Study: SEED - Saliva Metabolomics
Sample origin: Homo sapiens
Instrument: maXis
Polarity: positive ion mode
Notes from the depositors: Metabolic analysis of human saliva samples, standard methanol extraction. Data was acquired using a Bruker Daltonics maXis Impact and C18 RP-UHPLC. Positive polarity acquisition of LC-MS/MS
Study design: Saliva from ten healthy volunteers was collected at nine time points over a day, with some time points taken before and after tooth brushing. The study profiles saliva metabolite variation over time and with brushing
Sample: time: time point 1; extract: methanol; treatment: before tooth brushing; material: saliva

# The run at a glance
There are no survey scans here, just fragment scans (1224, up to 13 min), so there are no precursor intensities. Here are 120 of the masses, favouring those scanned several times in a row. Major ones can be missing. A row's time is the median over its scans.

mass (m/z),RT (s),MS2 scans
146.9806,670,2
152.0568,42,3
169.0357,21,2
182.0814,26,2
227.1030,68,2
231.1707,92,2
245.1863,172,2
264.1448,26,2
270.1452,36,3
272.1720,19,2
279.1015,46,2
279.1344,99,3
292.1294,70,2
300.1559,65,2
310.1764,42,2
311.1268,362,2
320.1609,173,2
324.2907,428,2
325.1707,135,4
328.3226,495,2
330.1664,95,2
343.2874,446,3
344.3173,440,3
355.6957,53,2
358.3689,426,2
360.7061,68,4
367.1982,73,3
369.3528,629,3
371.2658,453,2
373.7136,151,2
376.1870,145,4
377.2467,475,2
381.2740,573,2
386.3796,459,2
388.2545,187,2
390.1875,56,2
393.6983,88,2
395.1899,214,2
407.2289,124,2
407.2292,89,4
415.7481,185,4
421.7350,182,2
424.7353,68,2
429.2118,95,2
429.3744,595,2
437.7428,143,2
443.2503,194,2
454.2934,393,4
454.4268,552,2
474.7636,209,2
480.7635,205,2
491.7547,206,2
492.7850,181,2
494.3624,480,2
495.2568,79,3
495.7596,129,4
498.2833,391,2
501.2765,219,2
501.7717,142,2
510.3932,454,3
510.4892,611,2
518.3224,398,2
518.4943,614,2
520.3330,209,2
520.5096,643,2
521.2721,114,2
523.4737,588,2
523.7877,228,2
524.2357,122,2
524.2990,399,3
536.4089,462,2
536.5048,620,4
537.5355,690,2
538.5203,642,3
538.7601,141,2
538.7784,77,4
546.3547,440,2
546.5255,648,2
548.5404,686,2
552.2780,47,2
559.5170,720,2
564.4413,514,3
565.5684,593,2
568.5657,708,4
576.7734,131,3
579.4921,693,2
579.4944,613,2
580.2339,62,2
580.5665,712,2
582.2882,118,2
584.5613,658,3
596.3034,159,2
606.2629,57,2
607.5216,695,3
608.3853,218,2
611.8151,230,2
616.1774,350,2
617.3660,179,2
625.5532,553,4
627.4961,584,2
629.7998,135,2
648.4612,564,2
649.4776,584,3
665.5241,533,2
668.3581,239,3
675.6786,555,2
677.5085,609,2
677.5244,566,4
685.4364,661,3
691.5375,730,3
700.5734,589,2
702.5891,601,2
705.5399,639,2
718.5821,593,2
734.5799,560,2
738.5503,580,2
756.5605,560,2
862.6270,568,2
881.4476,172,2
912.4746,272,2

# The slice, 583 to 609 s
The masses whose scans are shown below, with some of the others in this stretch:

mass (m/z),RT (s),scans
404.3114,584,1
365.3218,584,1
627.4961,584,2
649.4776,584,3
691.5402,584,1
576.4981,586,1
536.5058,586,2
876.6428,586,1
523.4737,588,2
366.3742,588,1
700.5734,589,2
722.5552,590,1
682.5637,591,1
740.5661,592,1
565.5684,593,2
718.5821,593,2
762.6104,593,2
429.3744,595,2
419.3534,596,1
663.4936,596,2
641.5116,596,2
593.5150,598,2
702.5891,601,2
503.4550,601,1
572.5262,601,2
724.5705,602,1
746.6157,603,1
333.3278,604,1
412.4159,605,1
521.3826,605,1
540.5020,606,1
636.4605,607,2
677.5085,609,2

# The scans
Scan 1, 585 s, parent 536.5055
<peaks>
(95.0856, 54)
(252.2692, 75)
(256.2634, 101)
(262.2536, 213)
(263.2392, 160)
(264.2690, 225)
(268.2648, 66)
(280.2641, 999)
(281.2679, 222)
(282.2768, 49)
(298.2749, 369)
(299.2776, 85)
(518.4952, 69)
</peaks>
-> C34H66NO3+; most likely C34H65NO3 as [M+H]+. No structure assigned.
Annotated peaks: 518.4952 C34H64NO2+ (loss of H2O); 298.2749 C18H36NO2+; 280.2641 C18H34NO+; 268.2648 C17H34NO+; 264.2690 C18H34N+; 262.2536 C18H32N+; 256.2634 C16H34NO+; 252.2692 C17H34N+; 95.0856 C7H11+

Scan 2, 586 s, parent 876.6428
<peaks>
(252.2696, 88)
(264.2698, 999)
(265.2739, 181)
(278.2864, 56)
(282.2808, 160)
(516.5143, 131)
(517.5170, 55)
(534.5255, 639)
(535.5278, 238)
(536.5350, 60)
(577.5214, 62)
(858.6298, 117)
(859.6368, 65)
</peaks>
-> A weak lead: Hex2Cer 35:1;O2, C47H89NO13, [M+H]+.
Annotated peaks: 858.6298 C47H88NO12+ (loss of H2O); 577.5214 C37H69O4+; 534.5255 C35H68NO2+; 516.5143 C35H66NO+; 282.2808 C18H36NO+; 278.2864 C19H36N+; 264.2698 C18H34N+; 252.2696 C17H34N+

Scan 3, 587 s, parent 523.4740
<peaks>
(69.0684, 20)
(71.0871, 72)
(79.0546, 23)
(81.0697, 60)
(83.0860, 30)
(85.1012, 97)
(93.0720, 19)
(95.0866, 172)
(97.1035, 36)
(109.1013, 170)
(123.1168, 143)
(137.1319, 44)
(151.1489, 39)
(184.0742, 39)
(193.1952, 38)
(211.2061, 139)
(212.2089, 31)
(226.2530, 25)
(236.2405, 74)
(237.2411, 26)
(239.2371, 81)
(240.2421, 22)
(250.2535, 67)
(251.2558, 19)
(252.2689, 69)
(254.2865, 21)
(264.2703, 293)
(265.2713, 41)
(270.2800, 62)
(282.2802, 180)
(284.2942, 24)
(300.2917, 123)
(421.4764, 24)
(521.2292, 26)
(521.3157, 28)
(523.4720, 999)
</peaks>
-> Best ion formula, uncertain: C33H63O4+. The call may need more than this one scan.

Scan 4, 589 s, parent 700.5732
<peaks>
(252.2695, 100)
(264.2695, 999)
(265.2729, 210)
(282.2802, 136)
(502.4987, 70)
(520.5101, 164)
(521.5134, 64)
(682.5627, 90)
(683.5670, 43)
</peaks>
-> HexCer 18:1;O2/16:0, C40H77NO8, [M+H]+; hexosylceramide by its class-specific fragments. Double-bond positions are not determined.
Annotated peaks: 682.5627 C40H76NO7+ (loss of H2O); 520.5101 C34H66NO2+; 502.4987 C34H64NO+; 282.2802 C18H36NO+; 264.2695 C18H34N+; 252.2695 C17H34N+

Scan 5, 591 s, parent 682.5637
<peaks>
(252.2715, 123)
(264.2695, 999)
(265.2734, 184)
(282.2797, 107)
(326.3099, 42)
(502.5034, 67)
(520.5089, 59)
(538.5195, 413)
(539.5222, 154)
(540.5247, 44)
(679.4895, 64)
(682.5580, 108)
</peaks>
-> Appears at about the same time as scan 4, and the two masses fit one molecule, C40H77NO8, as [M+H]+ there and [M+H-H2O]+ here. Probably HexCer 34:1;O2, C40H77NO8, as [M+H-H2O]+.
Annotated peaks: 682.5580 precursor; 538.5195 C34H68NO3+; 520.5089 C34H66NO2+; 282.2797 C18H36NO+; 264.2695 C18H34N+

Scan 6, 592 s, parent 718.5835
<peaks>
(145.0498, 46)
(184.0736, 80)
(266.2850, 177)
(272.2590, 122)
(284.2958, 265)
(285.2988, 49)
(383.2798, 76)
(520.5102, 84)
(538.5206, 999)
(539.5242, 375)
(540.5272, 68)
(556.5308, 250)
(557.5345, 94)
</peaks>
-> Probably HexCer 34:0;O3, C40H79NO9, as [M+H]+.
Annotated peaks: 556.5308 C34H70NO4+; 538.5206 C34H68NO3+; 520.5102 C34H66NO2+; 383.2798 C22H39O5+; 284.2958 C18H38NO+; 272.2590 C16H34NO2+; 266.2850 C18H36N+; 145.0498 C6H9O4+

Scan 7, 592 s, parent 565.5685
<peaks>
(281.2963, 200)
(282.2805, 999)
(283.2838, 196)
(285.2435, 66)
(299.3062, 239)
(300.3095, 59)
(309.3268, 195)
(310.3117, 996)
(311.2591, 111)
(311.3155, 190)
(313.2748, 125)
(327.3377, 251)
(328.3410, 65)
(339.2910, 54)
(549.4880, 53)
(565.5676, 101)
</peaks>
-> [M+H]+ of C36H72N2O2; probably N-[2-(hexadecanoylamino)ethyl]octadecanamide, CCCCCCCCCCCCCCCCCC(=O)NCCNC(=O)CCCCCCCCCCCCCCC or a near isomer.
Annotated peaks: 565.5676 precursor; 327.3377 C20H43N2O+; 310.3117 C20H40NO+; 309.3268 C20H41N2+; 299.3062 C18H39N2O+; 282.2805 C18H36NO+; 281.2963 C18H37N2+

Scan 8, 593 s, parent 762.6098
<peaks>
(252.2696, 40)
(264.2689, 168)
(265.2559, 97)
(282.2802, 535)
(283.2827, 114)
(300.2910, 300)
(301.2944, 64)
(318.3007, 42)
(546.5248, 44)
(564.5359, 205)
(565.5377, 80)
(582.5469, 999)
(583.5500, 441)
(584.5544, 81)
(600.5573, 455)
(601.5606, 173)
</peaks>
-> C42H84NO10+; most likely C42H83NO10 as [M+H]+. No structure assigned.
Annotated peaks: 600.5573 C36H74NO5+; 582.5469 C36H72NO4+; 564.5359 C36H70NO3+; 318.3007 C18H40NO3+; 300.2910 C18H38NO2+; 282.2802 C18H36NO+; 264.2689 C18H34N+; 252.2696 C17H34N+

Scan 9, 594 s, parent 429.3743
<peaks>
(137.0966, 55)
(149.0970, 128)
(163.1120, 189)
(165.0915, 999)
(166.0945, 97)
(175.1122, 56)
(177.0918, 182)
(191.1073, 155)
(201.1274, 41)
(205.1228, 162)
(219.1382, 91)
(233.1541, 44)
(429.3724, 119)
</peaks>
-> Composition C29H49O2+; not identified further. Likely class: Prenol lipids.
Chance of each structure: Cc1c(C)c2c(c(C)c1O)C=CC(C)(CCCC(C)CCCC(C)CCCC(C)C)O2 as [M+H]+, p=0.12; Tocopherylquinone, CC1=C(C)C(=O)C(CCC(C)(O)CCCC(C)CCCC(C)CCCC(C)C)=C(C)C1=O as [M+H-H2O]+, p=0.09; Cc1c(C)c2c(c(C)c1O)CCC(C)(CCCC(C)CCCC(C)CCCC(C)(C)O)O2 as [M+H-H2O]+, p=0.04; 13-hydroxy-alpha-tocopherol, Cc1c(C)c2c(c(C)c1O)CCC(C)(CCCC(C)CCCC(C)CCCC(C)CO)O2 as [M+H-H2O]+, p=0.03; other, p=0.72
Annotated peaks: 429.3724 precursor; 233.1541 C15H21O2+; 219.1382 C14H19O2+; 205.1228 C13H17O2+; 201.1274 C14H17O+; 191.1073 C12H15O2+; 177.0918 C11H13O2+; 175.1122 C12H15O+; 165.0915 C10H13O2+; 163.1120 C11H15O+; 149.0970 C10H13O+; 137.0966 C9H13O+

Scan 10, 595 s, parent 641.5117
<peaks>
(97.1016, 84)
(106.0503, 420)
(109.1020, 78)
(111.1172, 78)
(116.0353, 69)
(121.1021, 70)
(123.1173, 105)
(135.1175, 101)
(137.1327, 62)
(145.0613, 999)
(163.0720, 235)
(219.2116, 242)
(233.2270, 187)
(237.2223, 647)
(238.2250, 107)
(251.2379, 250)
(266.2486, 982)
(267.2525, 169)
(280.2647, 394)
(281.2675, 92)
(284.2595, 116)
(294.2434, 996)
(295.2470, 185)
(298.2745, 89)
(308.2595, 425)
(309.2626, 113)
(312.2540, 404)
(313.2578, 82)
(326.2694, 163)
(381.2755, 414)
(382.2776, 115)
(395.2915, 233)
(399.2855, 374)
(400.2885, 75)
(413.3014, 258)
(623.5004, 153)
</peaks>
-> C36H69N2O7+; most likely C36H68N2O7 as [M+H]+. No structure assigned.
Chance of each structure for C36H68N2O7 [M+H]+: Topostin D (D640), CCCCCCCCCCCCCC(CC(=O)NCC(=O)NC(CO)C(=O)O)OC(=O)CCCCCCCCCCCC(C)C, p=0.21; CC(C)CCCCCCCCCCCC(=O)OC(CCCCCCCCCCC(C)C)CC(=O)NCC(=O)NC(CO)C(=O)O, p=0.20; NAGlySer 15:0/16:0, CCCCCCCCCCCCCCC(=O)OC(CCCCCCCC)CCCCCCC(=O)NCC(=O)NC(CO)C(=O)O, p=0.13; other, p=0.46
Annotated peaks: 623.5004 C36H67N2O6+ (loss of H2O); 413.3014 C22H41N2O5+; 399.2855 C21H39N2O5+; 395.2915 C22H39N2O4+; 381.2755 C21H37N2O4+; 326.2694 C19H36NO3+; 312.2540 C18H34NO3+; 308.2595 C19H34NO2+; 298.2745 C18H36NO2+; 294.2434 C18H32NO2+; 284.2595 C17H34NO2+; 280.2647 C18H34NO+; 266.2486 C17H32NO+; 251.2379 C17H31O+; 237.2223 C16H29O+; 233.2270 C17H29+; 219.2116 C16H27+; 163.0720 C5H11N2O4+; 145.0613 C5H9N2O3+; 137.1327 C10H17+; 135.1175 C10H15+; 123.1173 C9H15+; 121.1021 C9H13+; 116.0353 C4H6NO3+; 111.1172 C8H15+; 109.1020 C8H13+; 106.0503 C3H8NO3+; 97.1016 C7H13+

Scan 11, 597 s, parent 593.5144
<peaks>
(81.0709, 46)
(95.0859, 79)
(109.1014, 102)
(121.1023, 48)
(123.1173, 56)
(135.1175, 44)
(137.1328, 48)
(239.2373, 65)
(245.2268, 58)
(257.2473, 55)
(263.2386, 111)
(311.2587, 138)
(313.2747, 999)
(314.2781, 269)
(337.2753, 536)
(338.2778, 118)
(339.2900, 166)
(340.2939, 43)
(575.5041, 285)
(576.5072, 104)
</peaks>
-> Best ion formula, uncertain: C37H69O5+.
Annotated peaks: 575.5041 C37H67O4+ (loss of H2O); 339.2900 C21H39O3+; 337.2753 C21H37O3+; 313.2747 C19H37O3+; 311.2587 C19H35O3+; 263.2386 C18H31O+; 257.2473 C16H33O2+; 245.2268 C18H29+; 239.2373 C16H31O+; 137.1328 C10H17+; 135.1175 C10H15+; 123.1173 C9H15+; 121.1023 C9H13+; 109.1014 C8H13+; 95.0859 C7H11+; 81.0709 C6H9+

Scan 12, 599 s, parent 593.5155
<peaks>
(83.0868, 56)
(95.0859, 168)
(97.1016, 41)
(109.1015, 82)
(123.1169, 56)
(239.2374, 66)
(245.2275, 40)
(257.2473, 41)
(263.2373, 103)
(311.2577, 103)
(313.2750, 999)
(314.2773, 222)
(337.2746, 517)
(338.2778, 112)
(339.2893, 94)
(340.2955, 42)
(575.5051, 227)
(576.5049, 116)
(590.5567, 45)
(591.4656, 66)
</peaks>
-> Best ion formula, uncertain: C37H69O5+.
Annotated peaks: 575.5051 C37H67O4+ (loss of H2O); 339.2893 C21H39O3+; 337.2746 C21H37O3+; 313.2750 C19H37O3+; 263.2373 C18H31O+; 257.2473 C16H33O2+; 245.2275 C18H29+; 239.2374 C16H31O+; 123.1169 C9H15+; 109.1015 C8H13+; 97.1016 C7H13+; 95.0859 C7H11+

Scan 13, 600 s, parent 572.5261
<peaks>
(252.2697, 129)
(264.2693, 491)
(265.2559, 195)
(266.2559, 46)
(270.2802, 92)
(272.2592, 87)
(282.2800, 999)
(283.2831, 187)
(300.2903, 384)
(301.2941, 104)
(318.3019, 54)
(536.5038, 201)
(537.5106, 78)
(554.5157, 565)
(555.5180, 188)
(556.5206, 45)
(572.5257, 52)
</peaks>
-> C34H70NO5+; most likely C34H69NO5 as [M+H]+. No structure assigned.
Annotated peaks: 572.5257 precursor; 554.5157 C34H68NO4+ (loss of H2O); 536.5038 C34H66NO3+ (loss of 2 H2O); 318.3019 C18H40NO3+; 300.2903 C18H38NO2+; 282.2800 C18H36NO+; 272.2592 C16H34NO2+; 270.2802 C17H36NO+; 264.2693 C18H34N+; 252.2697 C17H34N+

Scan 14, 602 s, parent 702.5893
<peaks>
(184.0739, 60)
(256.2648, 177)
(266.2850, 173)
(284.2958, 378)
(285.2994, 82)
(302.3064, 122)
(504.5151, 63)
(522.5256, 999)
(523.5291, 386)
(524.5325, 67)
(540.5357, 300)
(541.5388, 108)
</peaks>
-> A weak lead: HexCer 34:0;O2, C40H79NO8, [M+H]+.
Annotated peaks: 540.5357 C34H70NO3+; 522.5256 C34H68NO2+; 504.5151 C34H66NO+; 302.3064 C18H40NO2+; 284.2958 C18H38NO+; 266.2850 C18H36N+; 256.2648 C16H34NO+

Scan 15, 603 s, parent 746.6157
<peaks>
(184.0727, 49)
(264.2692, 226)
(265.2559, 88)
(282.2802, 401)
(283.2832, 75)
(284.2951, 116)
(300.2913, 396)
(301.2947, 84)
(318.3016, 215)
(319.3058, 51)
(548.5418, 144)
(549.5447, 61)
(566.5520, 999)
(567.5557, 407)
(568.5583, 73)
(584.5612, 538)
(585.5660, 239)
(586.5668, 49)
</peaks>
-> C42H84NO9+; most likely C42H83NO9 as [M+H]+. No structure assigned.
Annotated peaks: 584.5612 C36H74NO4+; 566.5520 C36H72NO3+; 548.5418 C36H70NO2+; 318.3016 C18H40NO3+; 300.2913 C18H38NO2+; 284.2951 C18H38NO+; 282.2802 C18H36NO+; 264.2692 C18H34N+

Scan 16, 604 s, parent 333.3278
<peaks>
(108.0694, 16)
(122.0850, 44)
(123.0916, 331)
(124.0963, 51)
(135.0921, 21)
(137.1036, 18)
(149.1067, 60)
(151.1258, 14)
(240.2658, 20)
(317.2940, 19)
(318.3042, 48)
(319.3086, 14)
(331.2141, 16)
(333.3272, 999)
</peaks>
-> Fragments with one fitting formula: 135.0921 C8H11N2+, 123.0916 C7H11N2+. Formula candidates: C22H41N2+, score 0.38. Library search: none.

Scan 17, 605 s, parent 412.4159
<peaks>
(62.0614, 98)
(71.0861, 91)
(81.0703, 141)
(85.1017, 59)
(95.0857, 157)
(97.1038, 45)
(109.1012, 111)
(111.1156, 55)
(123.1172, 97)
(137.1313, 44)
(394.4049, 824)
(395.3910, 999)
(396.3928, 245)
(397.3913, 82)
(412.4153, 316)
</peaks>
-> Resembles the [M+H]+ spectrum of Arachidoyl Ethanolamide (CCCCCCCCCCCCCCCCCCCC(=O)NCCO, m/z 356.3523); the precursor differs by +C4H8. So [M+H]+ of C26H53NO2. Most simply C4H8 more (longer chain), position undetermined.
Annotated peaks: 412.4153 precursor; 395.3910 C26H51O2+ (loss of NH3); 394.4049 C26H52NO+ (loss of H2O); 123.1172 C9H15+; 109.1012 C8H13+; 95.0857 C7H11+; 85.1017 C6H13+; 81.0703 C6H9+; 71.0861 C5H11+

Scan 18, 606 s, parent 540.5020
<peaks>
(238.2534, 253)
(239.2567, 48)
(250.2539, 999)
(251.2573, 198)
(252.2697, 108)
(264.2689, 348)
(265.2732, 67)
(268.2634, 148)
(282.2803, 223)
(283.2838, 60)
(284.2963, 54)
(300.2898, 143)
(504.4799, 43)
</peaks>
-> Composition C33H66NO4+; not identified further.
Annotated peaks: 504.4799 C33H62NO2+ (loss of 2 H2O); 300.2898 C18H38NO2+; 284.2963 C18H38NO+; 282.2803 C18H36NO+; 268.2634 C17H34NO+; 264.2689 C18H34N+; 252.2697 C17H34N+; 250.2539 C17H32N+; 238.2534 C16H32N+

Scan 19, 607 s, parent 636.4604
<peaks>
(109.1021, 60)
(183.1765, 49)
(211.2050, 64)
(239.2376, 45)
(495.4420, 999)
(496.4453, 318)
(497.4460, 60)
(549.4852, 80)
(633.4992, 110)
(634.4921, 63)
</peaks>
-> Lipid: PE 28:0 (C33H66NO8P, [M+H]+).
Annotated peaks: 495.4420 C31H59O4+; 239.2376 C16H31O+; 109.1021 C8H13+

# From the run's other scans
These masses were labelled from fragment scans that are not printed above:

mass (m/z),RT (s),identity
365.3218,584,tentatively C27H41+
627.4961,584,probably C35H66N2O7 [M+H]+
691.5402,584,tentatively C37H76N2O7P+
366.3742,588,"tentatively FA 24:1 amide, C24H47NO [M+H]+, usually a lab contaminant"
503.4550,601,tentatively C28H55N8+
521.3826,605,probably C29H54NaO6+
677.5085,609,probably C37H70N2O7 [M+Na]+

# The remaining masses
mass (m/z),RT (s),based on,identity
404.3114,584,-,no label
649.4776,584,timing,probably [M+Na]+ of the molecule that gives 627.4961 (C35H66N2O7)
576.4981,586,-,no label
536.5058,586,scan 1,probably C34H65NO3 [M+H]+
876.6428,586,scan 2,"tentatively Hex2Cer 35:1;O2, C47H89NO13 [M+H]+"
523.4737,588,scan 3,tentatively C33H63O4+
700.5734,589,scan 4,"HexCer 18:1;O2/16:0, C40H77NO8 [M+H]+"
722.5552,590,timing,probably [M+Na]+ of the molecule that gives 700.5734 (HexCer 18:1;O2/16:0)
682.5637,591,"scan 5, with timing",probably [M+H-H2O]+ of the molecule that gives 700.5734 (HexCer 18:1;O2/16:0)
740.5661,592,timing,probably [M+Na]+ of the molecule that gives 718.5821 (likely HexCer 34:0;O3)
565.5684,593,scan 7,"likely N-[2-(hexadecanoylamino)ethyl]octadecanamide or an isomer, C36H72N2O2 [M+H]+, usually a lab contaminant"
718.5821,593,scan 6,"likely HexCer 34:0;O3, C40H79NO9 [M+H]+"
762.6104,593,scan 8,probably C42H83NO10 [M+H]+
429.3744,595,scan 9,C29H49O2+
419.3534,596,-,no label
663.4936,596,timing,probably [M+Na]+ of the molecule that gives 641.5116 (C36H68N2O7)
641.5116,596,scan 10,probably C36H68N2O7 [M+H]+
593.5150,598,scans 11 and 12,tentatively C37H69O5+
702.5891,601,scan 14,"tentatively HexCer 34:0;O2, C40H79NO8 [M+H]+"
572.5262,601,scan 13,probably C34H69NO5 [M+H]+
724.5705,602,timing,probably [M+Na]+ of the molecule that gives 702.5891 (tentatively HexCer 34:0;O2)
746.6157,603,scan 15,probably C42H83NO9 [M+H]+
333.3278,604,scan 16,no label
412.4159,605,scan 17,probably C26H53NO2 [M+H]+
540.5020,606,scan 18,C33H66NO4+
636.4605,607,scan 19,"PE 28:0, C33H66NO8P [M+H]+"

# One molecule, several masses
- At 584 s, 2 masses probably come from one molecule, C35H66N2O7: 627.4961 [M+H]+ and 649.4776 [M+Na]+.
- At 589 s, 3 masses probably come from one molecule, HexCer 18:1;O2/16:0 (C40H77NO8): 700.5734 [M+H]+, 722.5552 [M+Na]+ and 682.5637 [M+H-H2O]+.
- At 593 s, 2 masses probably come from one molecule, likely HexCer 34:0;O3 (C40H79NO9): 718.5821 [M+H]+ and 740.5661 [M+Na]+.
- At 596 s, 2 masses probably come from one molecule, C36H68N2O7: 641.5116 [M+H]+ and 663.4936 [M+Na]+.
- At 601 s, 2 masses probably come from one molecule, tentatively HexCer 34:0;O2 (C40H79NO8): 702.5891 [M+H]+ and 724.5705 [M+Na]+.